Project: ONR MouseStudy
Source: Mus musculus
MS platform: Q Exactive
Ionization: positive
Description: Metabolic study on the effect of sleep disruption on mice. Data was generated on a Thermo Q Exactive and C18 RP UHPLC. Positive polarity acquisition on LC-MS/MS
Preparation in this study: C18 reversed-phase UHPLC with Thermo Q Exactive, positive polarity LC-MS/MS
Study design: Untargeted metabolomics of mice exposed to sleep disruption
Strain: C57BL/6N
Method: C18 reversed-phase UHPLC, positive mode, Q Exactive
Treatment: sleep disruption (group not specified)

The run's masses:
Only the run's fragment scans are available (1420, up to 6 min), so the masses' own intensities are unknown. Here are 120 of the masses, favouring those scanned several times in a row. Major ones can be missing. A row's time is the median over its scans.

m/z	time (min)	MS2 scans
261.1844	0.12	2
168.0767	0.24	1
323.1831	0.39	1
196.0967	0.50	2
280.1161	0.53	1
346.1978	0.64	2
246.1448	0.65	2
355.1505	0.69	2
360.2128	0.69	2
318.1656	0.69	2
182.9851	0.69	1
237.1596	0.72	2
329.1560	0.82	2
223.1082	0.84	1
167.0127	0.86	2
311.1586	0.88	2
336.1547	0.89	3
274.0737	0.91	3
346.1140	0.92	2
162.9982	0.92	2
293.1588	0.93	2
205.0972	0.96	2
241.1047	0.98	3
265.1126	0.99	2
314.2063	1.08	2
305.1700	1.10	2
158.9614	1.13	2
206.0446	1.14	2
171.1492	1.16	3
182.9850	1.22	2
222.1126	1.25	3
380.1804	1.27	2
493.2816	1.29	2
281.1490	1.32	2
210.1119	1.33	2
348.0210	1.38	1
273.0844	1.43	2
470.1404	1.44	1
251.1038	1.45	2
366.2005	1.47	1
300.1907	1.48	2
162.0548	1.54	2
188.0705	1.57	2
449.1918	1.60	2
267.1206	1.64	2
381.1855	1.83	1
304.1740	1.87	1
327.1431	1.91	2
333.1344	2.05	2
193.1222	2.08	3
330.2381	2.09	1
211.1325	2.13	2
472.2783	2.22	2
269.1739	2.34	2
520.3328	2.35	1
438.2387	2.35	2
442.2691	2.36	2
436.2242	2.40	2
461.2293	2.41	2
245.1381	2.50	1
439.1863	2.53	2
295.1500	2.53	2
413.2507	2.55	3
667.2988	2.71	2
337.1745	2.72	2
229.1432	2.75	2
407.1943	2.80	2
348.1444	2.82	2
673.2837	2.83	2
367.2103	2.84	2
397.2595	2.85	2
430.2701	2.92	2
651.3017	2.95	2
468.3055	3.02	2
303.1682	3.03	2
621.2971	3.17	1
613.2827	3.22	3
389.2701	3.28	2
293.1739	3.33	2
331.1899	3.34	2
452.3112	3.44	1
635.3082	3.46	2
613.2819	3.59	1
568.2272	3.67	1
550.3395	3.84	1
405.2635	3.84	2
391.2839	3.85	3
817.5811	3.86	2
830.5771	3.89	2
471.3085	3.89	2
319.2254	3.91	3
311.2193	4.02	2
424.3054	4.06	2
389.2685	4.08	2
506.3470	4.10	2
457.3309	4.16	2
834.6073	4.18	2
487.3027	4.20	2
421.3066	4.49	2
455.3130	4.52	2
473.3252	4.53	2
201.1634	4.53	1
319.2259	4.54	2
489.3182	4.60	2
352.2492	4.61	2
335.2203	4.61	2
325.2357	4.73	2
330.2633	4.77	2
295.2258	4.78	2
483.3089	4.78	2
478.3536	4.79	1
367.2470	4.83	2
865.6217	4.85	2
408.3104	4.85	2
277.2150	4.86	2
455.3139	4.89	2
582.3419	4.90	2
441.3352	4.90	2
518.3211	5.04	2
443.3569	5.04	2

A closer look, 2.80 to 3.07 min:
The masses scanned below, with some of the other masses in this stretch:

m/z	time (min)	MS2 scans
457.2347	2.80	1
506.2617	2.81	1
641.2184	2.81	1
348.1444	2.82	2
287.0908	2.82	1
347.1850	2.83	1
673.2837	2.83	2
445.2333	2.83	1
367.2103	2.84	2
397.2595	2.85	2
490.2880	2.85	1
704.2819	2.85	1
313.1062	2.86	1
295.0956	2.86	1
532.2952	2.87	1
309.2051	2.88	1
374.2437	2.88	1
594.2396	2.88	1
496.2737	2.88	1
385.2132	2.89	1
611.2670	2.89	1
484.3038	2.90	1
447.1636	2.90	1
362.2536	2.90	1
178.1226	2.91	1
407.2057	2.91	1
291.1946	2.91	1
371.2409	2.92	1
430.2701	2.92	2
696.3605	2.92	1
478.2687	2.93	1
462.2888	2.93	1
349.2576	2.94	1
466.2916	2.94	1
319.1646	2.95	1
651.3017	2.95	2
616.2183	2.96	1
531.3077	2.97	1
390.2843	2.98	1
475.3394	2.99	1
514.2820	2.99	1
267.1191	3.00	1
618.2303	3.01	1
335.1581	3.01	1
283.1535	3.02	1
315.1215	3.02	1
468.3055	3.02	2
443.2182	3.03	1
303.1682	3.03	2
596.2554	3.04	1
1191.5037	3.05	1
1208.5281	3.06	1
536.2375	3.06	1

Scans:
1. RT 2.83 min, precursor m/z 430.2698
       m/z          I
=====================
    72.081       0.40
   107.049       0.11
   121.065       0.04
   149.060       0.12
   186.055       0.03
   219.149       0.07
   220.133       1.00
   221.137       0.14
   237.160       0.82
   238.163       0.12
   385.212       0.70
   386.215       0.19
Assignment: Neutral losses: C2H7N to 385.212. By mass alone: 72.081 C4H10N+. Tentative formulas, best first: C24H36N3O4+ 0.25.

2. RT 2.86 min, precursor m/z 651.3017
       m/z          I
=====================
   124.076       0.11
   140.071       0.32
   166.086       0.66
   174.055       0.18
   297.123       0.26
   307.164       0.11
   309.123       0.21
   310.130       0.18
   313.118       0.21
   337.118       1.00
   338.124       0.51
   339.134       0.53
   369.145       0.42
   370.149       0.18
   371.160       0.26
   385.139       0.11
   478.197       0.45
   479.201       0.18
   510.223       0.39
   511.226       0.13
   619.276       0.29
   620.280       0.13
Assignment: C34H43N4O9+; most likely C34H42N4O9 as [M+H]+. No structure assigned.
Assigned peaks:
  124.076: C7H10NO+
  140.071: C7H10NO2+
  166.086: C9H12NO2+
  174.055: C10H8NO2+
  297.123: C17H17N2O3+
  307.164: C16H23N2O4+
  309.123: C18H17N2O3+
  310.130: C15H20NO6+
  313.118: C17H17N2O4+
  337.118: C19H17N2O4+
  338.124: C16H20NO7+
  339.134: C19H19N2O4+
  369.145: C20H21N2O5+
  371.160: C20H23N2O5+
  385.139: C20H21N2O6+
  478.197: C26H28N3O6+ loss of C8H15NO3
  510.223: C27H32N3O7+ loss of C7H11NO2
  619.276: C33H39N4O8+ loss of CH4O

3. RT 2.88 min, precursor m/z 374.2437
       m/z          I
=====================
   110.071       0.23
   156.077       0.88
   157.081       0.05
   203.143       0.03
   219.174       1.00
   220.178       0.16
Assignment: C21H32N3O3+; most likely C21H31N3O3 as [M+H]+. No structure assigned. Likely class: Carboxylic acids and derivatives.
Candidates for C21H31N3O3 [M+H]+, with the chance of each:
  0.20 CC(C)(C)c1cc(CNC(Cc2cnc[nH]2)C(=O)O)cc(C(C)(C)C)c1O (in silico)
  0.80 something else
Assigned peaks:
  110.071: C5H8N3+
  156.077: C6H10N3O2+
  219.174: C15H23O+ loss of C6H9N3O2

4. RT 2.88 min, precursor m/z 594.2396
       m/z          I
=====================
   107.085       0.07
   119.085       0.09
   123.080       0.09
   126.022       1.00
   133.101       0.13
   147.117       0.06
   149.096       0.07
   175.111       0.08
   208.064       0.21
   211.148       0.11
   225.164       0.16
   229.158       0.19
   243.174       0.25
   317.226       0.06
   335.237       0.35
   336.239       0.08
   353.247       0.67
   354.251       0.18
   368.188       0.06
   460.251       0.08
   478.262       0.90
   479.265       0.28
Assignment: C26H44NO10S2+; most likely C26H43NO10S2 as [M+H]+. No structure assigned. Likely class: Steroids and steroid derivatives.
Candidates for C26H43NO10S2 [M+H]+, with the chance of each:
  0.08 CC(CCC(=O)NCCS(=O)(=O)O)C1CCC2C3C(OS(=O)(=O)O)CC4CC(=O)CCC4(C)C3CC(O)C12C (in silico)
  0.07 CC(CCC(=O)NCCS(=O)(=O)O)C1CCC2C3C(O)C=C4CC(OS(=O)(=O)O)CCC4(C)C3CC(O)C12C
  0.06 CC(CCC(=O)NCCS(=O)(=O)O)C1CCC2C3C(O)CC4CC(=O)CCC4(C)C3CC(OS(=O)(=O)O)C12C (in silico)
  0.79 something else
Assigned peaks:
  107.085: C8H11+
  119.085: C9H11+
  123.080: C8H11O+
  126.022: C2H8NO3S+
  133.101: C10H13+
  147.117: C11H15+
  149.096: C10H13O+
  175.111: C12H15O+
  208.064: C7H14NO4S+
  211.148: C16H19+
  225.164: C17H21+
  229.158: C16H21O+
  243.174: C17H23O+
  317.226: C24H29+
  335.237: C24H31O+
  353.247: C24H33O2+
  368.188: C19H30NO4S+
  478.262: C22H40NO10+ loss of C4H4S2

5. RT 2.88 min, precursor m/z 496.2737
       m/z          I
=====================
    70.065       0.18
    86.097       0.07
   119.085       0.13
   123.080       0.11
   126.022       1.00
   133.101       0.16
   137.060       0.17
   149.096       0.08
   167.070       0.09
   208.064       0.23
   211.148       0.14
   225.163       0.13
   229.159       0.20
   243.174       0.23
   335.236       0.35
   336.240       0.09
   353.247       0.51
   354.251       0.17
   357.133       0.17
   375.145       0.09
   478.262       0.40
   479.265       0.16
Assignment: C26H42NO6S+; most likely C26H41NO6S as [M+H]+. No structure assigned.
Candidates for C26H41NO6S [M+H]+, with the chance of each:
  0.12 CC(CCC(=O)NCCS(=O)(=O)O)C1CCC2C3CCC4CC(=O)CCC4(C)C3=CC(O)C12C (in silico)
  0.04 CC(CCC(=O)NCCS(=O)(=O)O)C1CCC2C3CC(O)C4=CC(=O)CCC4(C)C3CCC12C (in silico)
  0.84 something else
Assigned peaks:
  70.065: C4H8N+
  86.097: C5H12N+
  119.085: C9H11+
  123.080: C8H11O+
  126.022: C2H8NO3S+
  133.101: C10H13+
  137.060: C8H9O2+
  149.096: C10H13O+
  167.070: C9H11O3+
  208.064: C7H14NO4S+
  211.148: C16H19+
  225.163: C17H21+
  229.159: C16H21O+
  243.174: C17H23O+
  335.236: C24H31O+
  353.247: C24H33O2+
  478.262: C26H40NO5S+ loss of H2O

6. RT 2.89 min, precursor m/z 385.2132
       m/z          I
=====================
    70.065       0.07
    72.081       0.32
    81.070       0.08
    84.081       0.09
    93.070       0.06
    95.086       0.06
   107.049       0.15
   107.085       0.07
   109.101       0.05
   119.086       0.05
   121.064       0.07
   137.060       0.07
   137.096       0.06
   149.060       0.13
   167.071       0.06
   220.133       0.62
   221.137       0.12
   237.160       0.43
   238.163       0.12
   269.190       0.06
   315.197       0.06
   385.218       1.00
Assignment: By mass alone: 119.086 C9H11+, 109.101 C8H13+, 107.085 C8H11+, 95.086 C7H11+, 93.070 C7H9+, 84.081 C5H10N+, 81.070 C6H9+, 72.081 C4H10N+, 70.065 C4H8N+. Tentative formulas, best first: C22H29N2O4+ 0.12.

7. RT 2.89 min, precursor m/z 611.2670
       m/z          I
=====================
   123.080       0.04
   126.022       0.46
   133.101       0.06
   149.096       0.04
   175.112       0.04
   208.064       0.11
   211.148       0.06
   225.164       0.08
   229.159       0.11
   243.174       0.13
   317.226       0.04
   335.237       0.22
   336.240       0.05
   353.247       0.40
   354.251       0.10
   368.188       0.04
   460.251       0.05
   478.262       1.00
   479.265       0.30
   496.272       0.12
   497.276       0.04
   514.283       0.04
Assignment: Comes out with scan 4, and together they fit one molecule, C26H43NO10S2, as [M+H]+ there and [M+NH4]+ here. That would make the ion C26H47N2O10S2+.
Candidates for C26H43NO10S2 [M+NH4]+, with the chance of each:
  0.10 Taurocholenate sulfate, CC(C=CC(=O)NCCS(=O)(=O)O)C1CCC2C3C(O)CC4CC(OS(=O)(=O)O)CCC4(C)C3CC(O)C12C
  0.07 CC(CCC(=O)NCCS(=O)(=O)O)C1CCC2C3C(OS(=O)(=O)O)CC4CC(=O)CCC4(C)C3CC(O)C12C (in silico)
  0.04 CC(CCC(=O)NCCS(=O)(=O)O)C1CCC2C3C(O)CC4CC(=O)CCC4(C)C3CC(OS(=O)(=O)O)C12C (in silico)
  0.79 something else
Assigned peaks:
  123.080: C8H11O+
  126.022: C2H8NO3S+
  133.101: C10H13+
  175.112: C12H15O+
  208.064: C7H14NO4S+
  211.148: C16H19+
  225.164: C17H21+
  229.159: C16H21O+
  243.174: C17H23O+
  460.251: C22H38NO9+ loss of C4H9NOS2
  478.262: C22H40NO10+ loss of C4H7NS2
  514.283: C26H44NO7S+ loss of H3NO3S

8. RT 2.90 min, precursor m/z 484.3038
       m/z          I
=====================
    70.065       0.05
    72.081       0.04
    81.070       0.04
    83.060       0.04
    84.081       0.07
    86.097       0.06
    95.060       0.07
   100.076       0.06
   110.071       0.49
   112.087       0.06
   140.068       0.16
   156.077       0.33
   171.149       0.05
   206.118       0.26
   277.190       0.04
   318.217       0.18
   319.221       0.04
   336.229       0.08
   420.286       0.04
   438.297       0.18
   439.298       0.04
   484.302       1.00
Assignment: Best ion formula, uncertain: C24H42N3O7+. A better scan would help confirm this.
Assigned peaks:
  70.065: C4H8N+
  72.081: C4H10N+
  81.070: C6H9+
  83.060: C4H7N2+
  84.081: C5H10N+
  86.097: C5H12N+
  95.060: C5H7N2+
  100.076: C5H10NO+
  110.071: C5H8N3+
  112.087: C5H10N3+
  156.077: C6H10N3O2+
  171.149: C9H19N2O+
  206.118: C12H16NO2+
  277.190: C16H25N2O2+
  318.217: C18H28N3O2+ loss of C6H14O5
  336.229: C18H30N3O3+ loss of C6H12O4
  420.286: C23H38N3O4+ loss of CH2O2 + H2O
  438.297: C23H40N3O5+ loss of CH2O2
  484.302: precursor

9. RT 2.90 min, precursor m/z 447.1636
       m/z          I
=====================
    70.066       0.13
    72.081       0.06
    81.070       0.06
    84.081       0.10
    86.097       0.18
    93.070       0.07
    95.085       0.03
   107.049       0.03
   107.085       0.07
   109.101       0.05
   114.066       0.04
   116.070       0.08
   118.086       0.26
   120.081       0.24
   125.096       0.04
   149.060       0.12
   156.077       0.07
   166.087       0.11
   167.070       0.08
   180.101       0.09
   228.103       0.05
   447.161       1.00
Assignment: By mass alone: 166.087 C9H12NO2+, 120.081 C8H10N+, 118.086 C5H12NO2+, 116.070 C5H10NO2+, 109.101 C8H13+, 107.085 C8H11+, 95.085 C7H11+, 93.070 C7H9+, 86.097 C5H12N+, 84.081 C5H10N+, 81.070 C6H9+, 72.081 C4H10N+, 70.066 C4H8N+. Commonly read as 120.081 (phenylalanine immonium), 86.097 (leucine or isoleucine immonium), 84.081 (lysine or pipecolate immonium), though other structures fit.

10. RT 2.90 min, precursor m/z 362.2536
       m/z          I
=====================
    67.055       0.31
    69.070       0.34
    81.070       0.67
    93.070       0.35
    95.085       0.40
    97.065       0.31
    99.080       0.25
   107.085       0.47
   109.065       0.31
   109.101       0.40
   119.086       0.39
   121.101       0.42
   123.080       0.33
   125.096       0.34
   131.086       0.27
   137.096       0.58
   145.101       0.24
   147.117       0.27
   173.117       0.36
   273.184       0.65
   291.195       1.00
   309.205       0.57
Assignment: C18H36NO6+; most likely C18H32O6 as [M+NH4]+. No structure assigned.
Candidates for C18H32O6 [M+NH4]+, with the chance of each:
  0.13 delta14-10-PhytoF, CCC(O)C=CC1OC(C(O)CCCCCCCC(=O)O)CC1O
  0.09 delta14-9-PhytoF, CCC(O)C=CC(O)C1CC(O)C(CCCCCCCC(=O)O)O1
  0.04 delta10-13-PhytoF, CCC1OC(C(O)C=CC(O)CCCCCCCC(=O)O)CC1O
  0.04 FA 18:2+4O, CCC(O)C1CC(O)C(C=CC(O)CCCCCCCC(=O)O)O1
  0.70 something else
Assigned peaks:
  67.055: C5H7+
  69.070: C5H9+
  81.070: C6H9+
  93.070: C7H9+
  95.085: C7H11+
  97.065: C6H9O+
  99.080: C6H11O+
  107.085: C8H11+
  109.065: C7H9O+
  109.101: C8H13+
  119.086: C9H11+
  123.080: C8H11O+
  125.096: C8H13O+
  131.086: C10H11+
  137.096: C9H13O+
  145.101: C11H13+
  147.117: C11H15+
  173.117: C9H17O3+ loss of C9H19NO3
  273.184: C18H25O2+
  291.195: C18H27O3+
  309.205: C18H29O4+ loss of 2 H2O + NH3

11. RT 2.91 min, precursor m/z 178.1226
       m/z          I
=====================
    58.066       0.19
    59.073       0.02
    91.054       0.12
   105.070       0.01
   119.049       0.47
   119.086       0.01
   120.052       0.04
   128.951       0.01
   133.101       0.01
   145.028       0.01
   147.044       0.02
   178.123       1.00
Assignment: The ion is C11H16NO+.
Candidates for C11H16NO [M]+, with the chance of each:
  0.34 (3-formylphenyl)methyl-trimethylazanium, C[N+](C)(C)Cc1cccc(C=O)c1
  0.27 (2-formylphenyl)methyl-trimethylazanium, C[N+](C)(C)Cc1ccccc1C=O
  0.16 trimethyl(phenacyl)azanium, C[N+](C)(C)CC(=O)c1ccccc1
  0.04 (4-formylphenyl)methyl-trimethylazanium, C[N+](C)(C)Cc1ccc(C=O)cc1
  0.19 something else
Assigned peaks:
  58.066: C3H8N+ loss of C8H8O
  91.054: C7H7+ loss of C4H9NO
  119.049: C8H7O+ loss of C3H9N
  178.123: precursor

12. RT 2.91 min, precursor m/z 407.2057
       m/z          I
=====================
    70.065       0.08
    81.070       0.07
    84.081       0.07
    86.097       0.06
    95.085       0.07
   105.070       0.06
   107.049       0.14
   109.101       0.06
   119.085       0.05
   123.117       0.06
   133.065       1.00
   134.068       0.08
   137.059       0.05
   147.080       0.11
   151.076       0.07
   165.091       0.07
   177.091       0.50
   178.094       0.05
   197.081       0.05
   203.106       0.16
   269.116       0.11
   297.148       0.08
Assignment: Best ion formula, uncertain: C22H31O7+.
Assigned peaks:
  81.070: C6H9+
  95.085: C7H11+
  105.070: C8H9+
  107.049: C7H7O+
  109.101: C8H13+
  119.085: C9H11+
  123.117: C9H15+
  133.065: C9H9O+
  137.059: C8H9O2+
  147.080: C10H11O+
  151.076: C9H11O2+
  165.091: C10H13O2+
  177.091: C11H13O2+
  197.081: C10H13O4+
  203.106: C13H15O2+
  297.148: C19H21O3+

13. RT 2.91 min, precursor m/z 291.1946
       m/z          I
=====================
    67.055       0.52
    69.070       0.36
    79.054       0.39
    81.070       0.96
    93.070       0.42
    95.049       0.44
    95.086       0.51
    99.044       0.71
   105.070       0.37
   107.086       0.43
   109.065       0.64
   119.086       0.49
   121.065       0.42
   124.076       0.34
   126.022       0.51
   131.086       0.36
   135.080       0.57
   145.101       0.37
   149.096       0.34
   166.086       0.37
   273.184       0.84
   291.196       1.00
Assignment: Neutral losses: H2O to 273.184. By mass alone: 145.101 C11H13+, 131.086 C10H11+, 119.086 C9H11+, 107.086 C8H11+, 105.070 C8H9+, 95.086 C7H11+, 93.070 C7H9+, 81.070 C6H9+, 79.054 C6H7+, 69.070 C5H9+, 67.055 C5H7+.

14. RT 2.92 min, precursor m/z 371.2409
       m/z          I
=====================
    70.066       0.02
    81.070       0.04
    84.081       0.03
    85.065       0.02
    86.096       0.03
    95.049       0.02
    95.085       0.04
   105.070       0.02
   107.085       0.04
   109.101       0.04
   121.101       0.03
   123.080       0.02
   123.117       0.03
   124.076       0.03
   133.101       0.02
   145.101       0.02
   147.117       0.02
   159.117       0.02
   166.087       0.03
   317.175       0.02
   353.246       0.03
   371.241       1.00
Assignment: By mass alone: 159.117 C12H15+, 147.117 C11H15+, 145.101 C11H13+, 133.101 C10H13+, 123.117 C9H15+, 109.101 C8H13+, 107.085 C8H11+, 105.070 C8H9+, 95.085 C7H11+, 86.096 C5H12N+, 84.081 C5H10N+, 81.070 C6H9+, 70.066 C4H8N+. Commonly read as 86.096 (leucine or isoleucine immonium), 84.081 (lysine or pipecolate immonium), 70.066 (proline immonium), though other structures fit.

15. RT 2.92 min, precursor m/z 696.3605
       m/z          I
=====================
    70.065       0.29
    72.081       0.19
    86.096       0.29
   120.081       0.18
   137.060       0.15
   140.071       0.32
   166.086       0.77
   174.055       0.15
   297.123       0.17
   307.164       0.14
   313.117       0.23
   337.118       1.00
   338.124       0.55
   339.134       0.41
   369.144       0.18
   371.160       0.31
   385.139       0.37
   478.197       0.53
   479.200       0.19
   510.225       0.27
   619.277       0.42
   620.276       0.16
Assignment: By mass alone: 120.081 C8H10N+, 86.096 C5H12N+, 72.081 C4H10N+, 70.065 C4H8N+. Commonly read as 120.081 (phenylalanine immonium), 86.096 (leucine or isoleucine immonium), 70.065 (proline immonium), though other structures fit.

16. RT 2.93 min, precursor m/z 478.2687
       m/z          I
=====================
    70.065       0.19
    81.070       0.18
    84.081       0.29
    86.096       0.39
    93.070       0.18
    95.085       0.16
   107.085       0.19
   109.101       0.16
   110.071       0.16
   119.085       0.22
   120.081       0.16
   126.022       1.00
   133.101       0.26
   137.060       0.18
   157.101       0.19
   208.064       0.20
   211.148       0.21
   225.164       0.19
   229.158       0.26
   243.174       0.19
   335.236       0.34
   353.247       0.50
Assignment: By mass alone: 157.101 C12H13+, 133.101 C10H13+, 120.081 C8H10N+, 119.085 C9H11+, 109.101 C8H13+, 107.085 C8H11+, 95.085 C7H11+, 93.070 C7H9+, 86.096 C5H12N+, 84.081 C5H10N+, 81.070 C6H9+, 70.065 C4H8N+. Commonly read as 120.081 (phenylalanine immonium), 86.096 (leucine or isoleucine immonium), 84.081 (lysine or pipecolate immonium), though other structures fit. Tentative formulas, best first: C28H36N3O4+ 0.12.

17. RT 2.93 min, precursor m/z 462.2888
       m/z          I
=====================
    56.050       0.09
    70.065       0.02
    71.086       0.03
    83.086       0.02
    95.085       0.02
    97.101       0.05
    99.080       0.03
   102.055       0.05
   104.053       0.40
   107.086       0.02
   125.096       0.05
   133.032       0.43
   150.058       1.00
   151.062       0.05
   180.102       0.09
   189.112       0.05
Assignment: Best ion formula, uncertain: C23H44NO6S+.
Assigned peaks:
  56.050: C3H6N+
  97.101: C7H13+
  102.055: C4H8NO2+
  104.053: C4H10NS+
  125.096: C8H13O+
  133.032: C5H9O2S+
  150.058: C5H12NO2S+
  180.102: C10H14NO2+
  189.112: C9H17O4+

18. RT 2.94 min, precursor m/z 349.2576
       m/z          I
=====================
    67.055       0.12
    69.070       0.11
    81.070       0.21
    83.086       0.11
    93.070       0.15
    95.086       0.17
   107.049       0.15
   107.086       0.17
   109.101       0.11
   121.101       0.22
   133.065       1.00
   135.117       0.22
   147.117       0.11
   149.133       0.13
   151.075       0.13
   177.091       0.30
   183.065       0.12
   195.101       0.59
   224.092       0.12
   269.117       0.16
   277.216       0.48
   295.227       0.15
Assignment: C18H37O6+; most likely C18H36O6 as [M+H]+. No structure assigned.
Candidates for C18H36O6 [M+H]+, with the chance of each:
  0.10 9,10,12,13-Tetrahydroxyoctadecanoic acid, CCCCCC(O)C(O)CC(O)C(O)CCCCCCCC(=O)O
  0.05 Tetrasclerol E, CCCC(O)C(O)CCC(O)C(O)CCCCCCCCC(=O)O
  0.85 something else
Assigned peaks:
  67.055: C5H7+
  69.070: C5H9+
  81.070: C6H9+
  83.086: C6H11+
  93.070: C7H9+
  95.086: C7H11+
  107.049: C7H7O+
  107.086: C8H11+
  109.101: C8H13+
  133.065: C9H9O+
  135.117: C10H15+
  147.117: C11H15+
  149.133: C11H17+
  151.075: C9H11O2+
  177.091: C11H13O2+
  277.216: C18H29O2+
  295.227: C18H31O3+ loss of 3 H2O

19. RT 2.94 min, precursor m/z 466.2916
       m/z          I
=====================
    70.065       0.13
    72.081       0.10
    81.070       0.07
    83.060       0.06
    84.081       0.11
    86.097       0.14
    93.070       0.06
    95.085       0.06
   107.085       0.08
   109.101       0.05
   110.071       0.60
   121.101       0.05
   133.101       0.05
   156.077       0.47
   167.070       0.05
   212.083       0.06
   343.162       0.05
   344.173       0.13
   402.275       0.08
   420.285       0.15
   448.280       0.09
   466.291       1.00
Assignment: C24H40N3O6+; most likely C24H39N3O6 as [M+H]+. No structure assigned. A better scan would help confirm this.
Assigned peaks:
  70.065: C4H8N+
  72.081: C4H10N+
  81.070: C6H9+
  83.060: C4H7N2+
  84.081: C5H10N+
  86.097: C5H12N+
  93.070: C7H9+
  95.085: C7H11+
  107.085: C8H11+
  109.101: C8H13+
  110.071: C5H8N3+
  133.101: C10H13+
  156.077: C6H10N3O2+
  167.070: C9H11O3+
  212.083: C12H10N3O+
  402.275: C23H36N3O3+ loss of CH2O2 + H2O
  420.285: C23H38N3O4+ loss of CH2O2
  448.280: C24H38N3O5+ loss of H2O
  466.291: precursor

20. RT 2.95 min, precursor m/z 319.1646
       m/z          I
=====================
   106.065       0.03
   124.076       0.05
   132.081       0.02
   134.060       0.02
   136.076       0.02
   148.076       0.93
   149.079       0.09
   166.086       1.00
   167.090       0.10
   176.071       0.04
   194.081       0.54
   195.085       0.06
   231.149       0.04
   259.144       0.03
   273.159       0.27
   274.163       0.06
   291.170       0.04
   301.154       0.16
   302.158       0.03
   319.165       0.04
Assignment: C17H23N2O4+; most likely C17H22N2O4 as [M+H]+. No structure assigned.
Assigned peaks:
  124.076: C7H10NO+ loss of C10H13NO3
  148.076: C9H10NO+ loss of C8H13NO3
  166.086: C9H12NO2+ loss of C8H11NO2
  176.071: C10H10NO2+ loss of C7H13NO2
  194.081: C10H12NO3+ loss of C7H11NO
  231.149: C14H19N2O+ loss of C3H4O3
  273.159: C16H21N2O2+ loss of CH2O2
  301.154: C17H21N2O3+ loss of H2O
  319.165: precursor

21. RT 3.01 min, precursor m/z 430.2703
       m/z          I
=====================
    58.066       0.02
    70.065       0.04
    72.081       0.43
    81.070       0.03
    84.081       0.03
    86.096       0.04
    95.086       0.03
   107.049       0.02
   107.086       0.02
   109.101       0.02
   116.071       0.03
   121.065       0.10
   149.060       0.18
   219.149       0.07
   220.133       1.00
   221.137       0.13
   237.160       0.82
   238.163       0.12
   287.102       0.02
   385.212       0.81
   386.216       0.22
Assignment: Neutral losses: C2H7N to 385.212. By mass alone: 72.081 C4H10N+. Tentative formulas, best first: C24H36N3O4+ 0.09.

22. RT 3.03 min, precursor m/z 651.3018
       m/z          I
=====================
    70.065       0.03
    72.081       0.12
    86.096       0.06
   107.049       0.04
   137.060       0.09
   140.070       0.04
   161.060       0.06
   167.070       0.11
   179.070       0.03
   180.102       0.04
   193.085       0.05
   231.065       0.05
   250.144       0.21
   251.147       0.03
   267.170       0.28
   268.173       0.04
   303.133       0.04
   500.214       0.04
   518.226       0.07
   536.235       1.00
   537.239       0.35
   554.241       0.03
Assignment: C34H43N4O9+; most likely C34H42N4O9 as [M+H]+. No structure assigned. A better scan would help confirm this.
Candidates for C34H42N4O9 [M+H]+, with the chance of each:
  0.12 COC(=O)C1C(=O)c2c([nH]c(CC3NC(=O)C(C)=C3CCO)c2C)C1c1[nH]c(CC2NC(=O)C(CCO)=C2C)c(C)c1CCC(=O)O (in silico)
  0.88 something else
Assigned peaks:
  72.081: C4H10N+
  86.096: C5H12N+
  137.060: C8H9O2+
  161.060: C10H9O2+
  167.070: C9H11O3+
  193.085: C11H13O3+
  231.065: C13H11O4+
  250.144: C14H20NO3+
  267.170: C14H23N2O3+

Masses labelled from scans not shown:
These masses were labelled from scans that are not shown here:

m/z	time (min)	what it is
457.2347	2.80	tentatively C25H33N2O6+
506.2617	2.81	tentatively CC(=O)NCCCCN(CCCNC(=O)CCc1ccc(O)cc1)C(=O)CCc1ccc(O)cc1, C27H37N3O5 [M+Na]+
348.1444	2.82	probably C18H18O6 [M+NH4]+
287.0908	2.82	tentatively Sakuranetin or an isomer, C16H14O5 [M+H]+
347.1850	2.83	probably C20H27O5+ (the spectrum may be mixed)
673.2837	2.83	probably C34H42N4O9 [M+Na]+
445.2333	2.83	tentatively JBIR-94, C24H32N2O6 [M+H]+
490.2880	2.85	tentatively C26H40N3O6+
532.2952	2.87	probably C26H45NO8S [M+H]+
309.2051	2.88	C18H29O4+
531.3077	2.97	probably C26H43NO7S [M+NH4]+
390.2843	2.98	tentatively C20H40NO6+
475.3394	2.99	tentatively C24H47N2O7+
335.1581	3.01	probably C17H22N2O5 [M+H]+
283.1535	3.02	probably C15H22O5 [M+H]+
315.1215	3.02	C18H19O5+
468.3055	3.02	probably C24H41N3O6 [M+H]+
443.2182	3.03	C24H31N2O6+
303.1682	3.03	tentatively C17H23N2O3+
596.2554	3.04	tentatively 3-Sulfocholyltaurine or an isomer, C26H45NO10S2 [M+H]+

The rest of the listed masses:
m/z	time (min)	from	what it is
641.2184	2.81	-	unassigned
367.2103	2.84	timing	probably [M+Na]+ of the molecule that gives 362.2536 (C18H32O6)
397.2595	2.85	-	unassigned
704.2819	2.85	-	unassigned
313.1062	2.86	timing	probably [M+H-H2O]+ of the molecule that gives 348.1444 (C18H18O6)
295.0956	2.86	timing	probably [M+H-2H2O]+ of the molecule that gives 348.1444 (C18H18O6)
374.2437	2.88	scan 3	probably C21H31N3O3 [M+H]+
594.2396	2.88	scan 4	probably C26H43NO10S2 [M+H]+
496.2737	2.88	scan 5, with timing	probably [M+H-2H2O]+ of the molecule that gives 532.2952 (C26H45NO8S)
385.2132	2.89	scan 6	unassigned
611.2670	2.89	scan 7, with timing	probably [M+NH4]+ of the molecule that gives 594.2396 (C26H43NO10S2)
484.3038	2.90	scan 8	tentatively C24H42N3O7+
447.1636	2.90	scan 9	unassigned
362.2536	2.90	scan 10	probably C18H32O6 [M+NH4]+
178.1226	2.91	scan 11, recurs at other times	C11H16NO+ (perhaps background, or a peak's tail)
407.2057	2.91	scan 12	tentatively C22H31O7+
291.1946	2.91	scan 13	unassigned
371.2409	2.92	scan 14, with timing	probably [M+Na]+ of the molecule that gives 349.2576 (C18H36O6)
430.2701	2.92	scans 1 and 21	unassigned
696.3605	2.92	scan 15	unassigned
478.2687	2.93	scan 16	unassigned
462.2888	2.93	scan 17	tentatively C23H44NO6S+
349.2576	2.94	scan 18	probably C18H36O6 [M+H]+
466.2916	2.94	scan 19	probably C24H39N3O6 [M+H]+
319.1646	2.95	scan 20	probably C17H22N2O4 [M+H]+
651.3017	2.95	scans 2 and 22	probably C34H42N4O9 [M+H]+
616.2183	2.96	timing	probably [M+Na]+ of the molecule that gives 594.2396 (C26H43NO10S2)
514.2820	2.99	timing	probably [M+H]+ of the molecule that gives 531.3077 (C26H43NO7S)
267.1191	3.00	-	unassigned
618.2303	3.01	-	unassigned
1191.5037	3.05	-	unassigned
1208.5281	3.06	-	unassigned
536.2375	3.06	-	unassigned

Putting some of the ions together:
- At 2.82 min, 3 masses probably come from one molecule, C18H18O6: 348.1444 [M+NH4]+, 313.1062 [M+H-H2O]+ and 295.0956 [M+H-2H2O]+.
- At 2.87 min, 2 masses probably come from one molecule, C26H45NO8S: 532.2952 [M+H]+ and 496.2737 [M+H-2H2O]+.
- At 2.88 min, 3 masses probably come from one molecule, C26H43NO10S2: 594.2396 [M+H]+, 616.2183 [M+Na]+ and 611.2670 [M+NH4]+.
- At 2.90 min, 2 masses probably come from one molecule, C18H32O6: 362.2536 [M+NH4]+ and 367.2103 [M+Na]+.
- At 2.94 min, 2 masses probably come from one molecule, C18H36O6: 349.2576 [M+H]+ and 371.2409 [M+Na]+.
- At 2.97 min, 2 masses probably come from one molecule, C26H43NO7S: 531.3077 [M+NH4]+ and 514.2820 [M+H]+.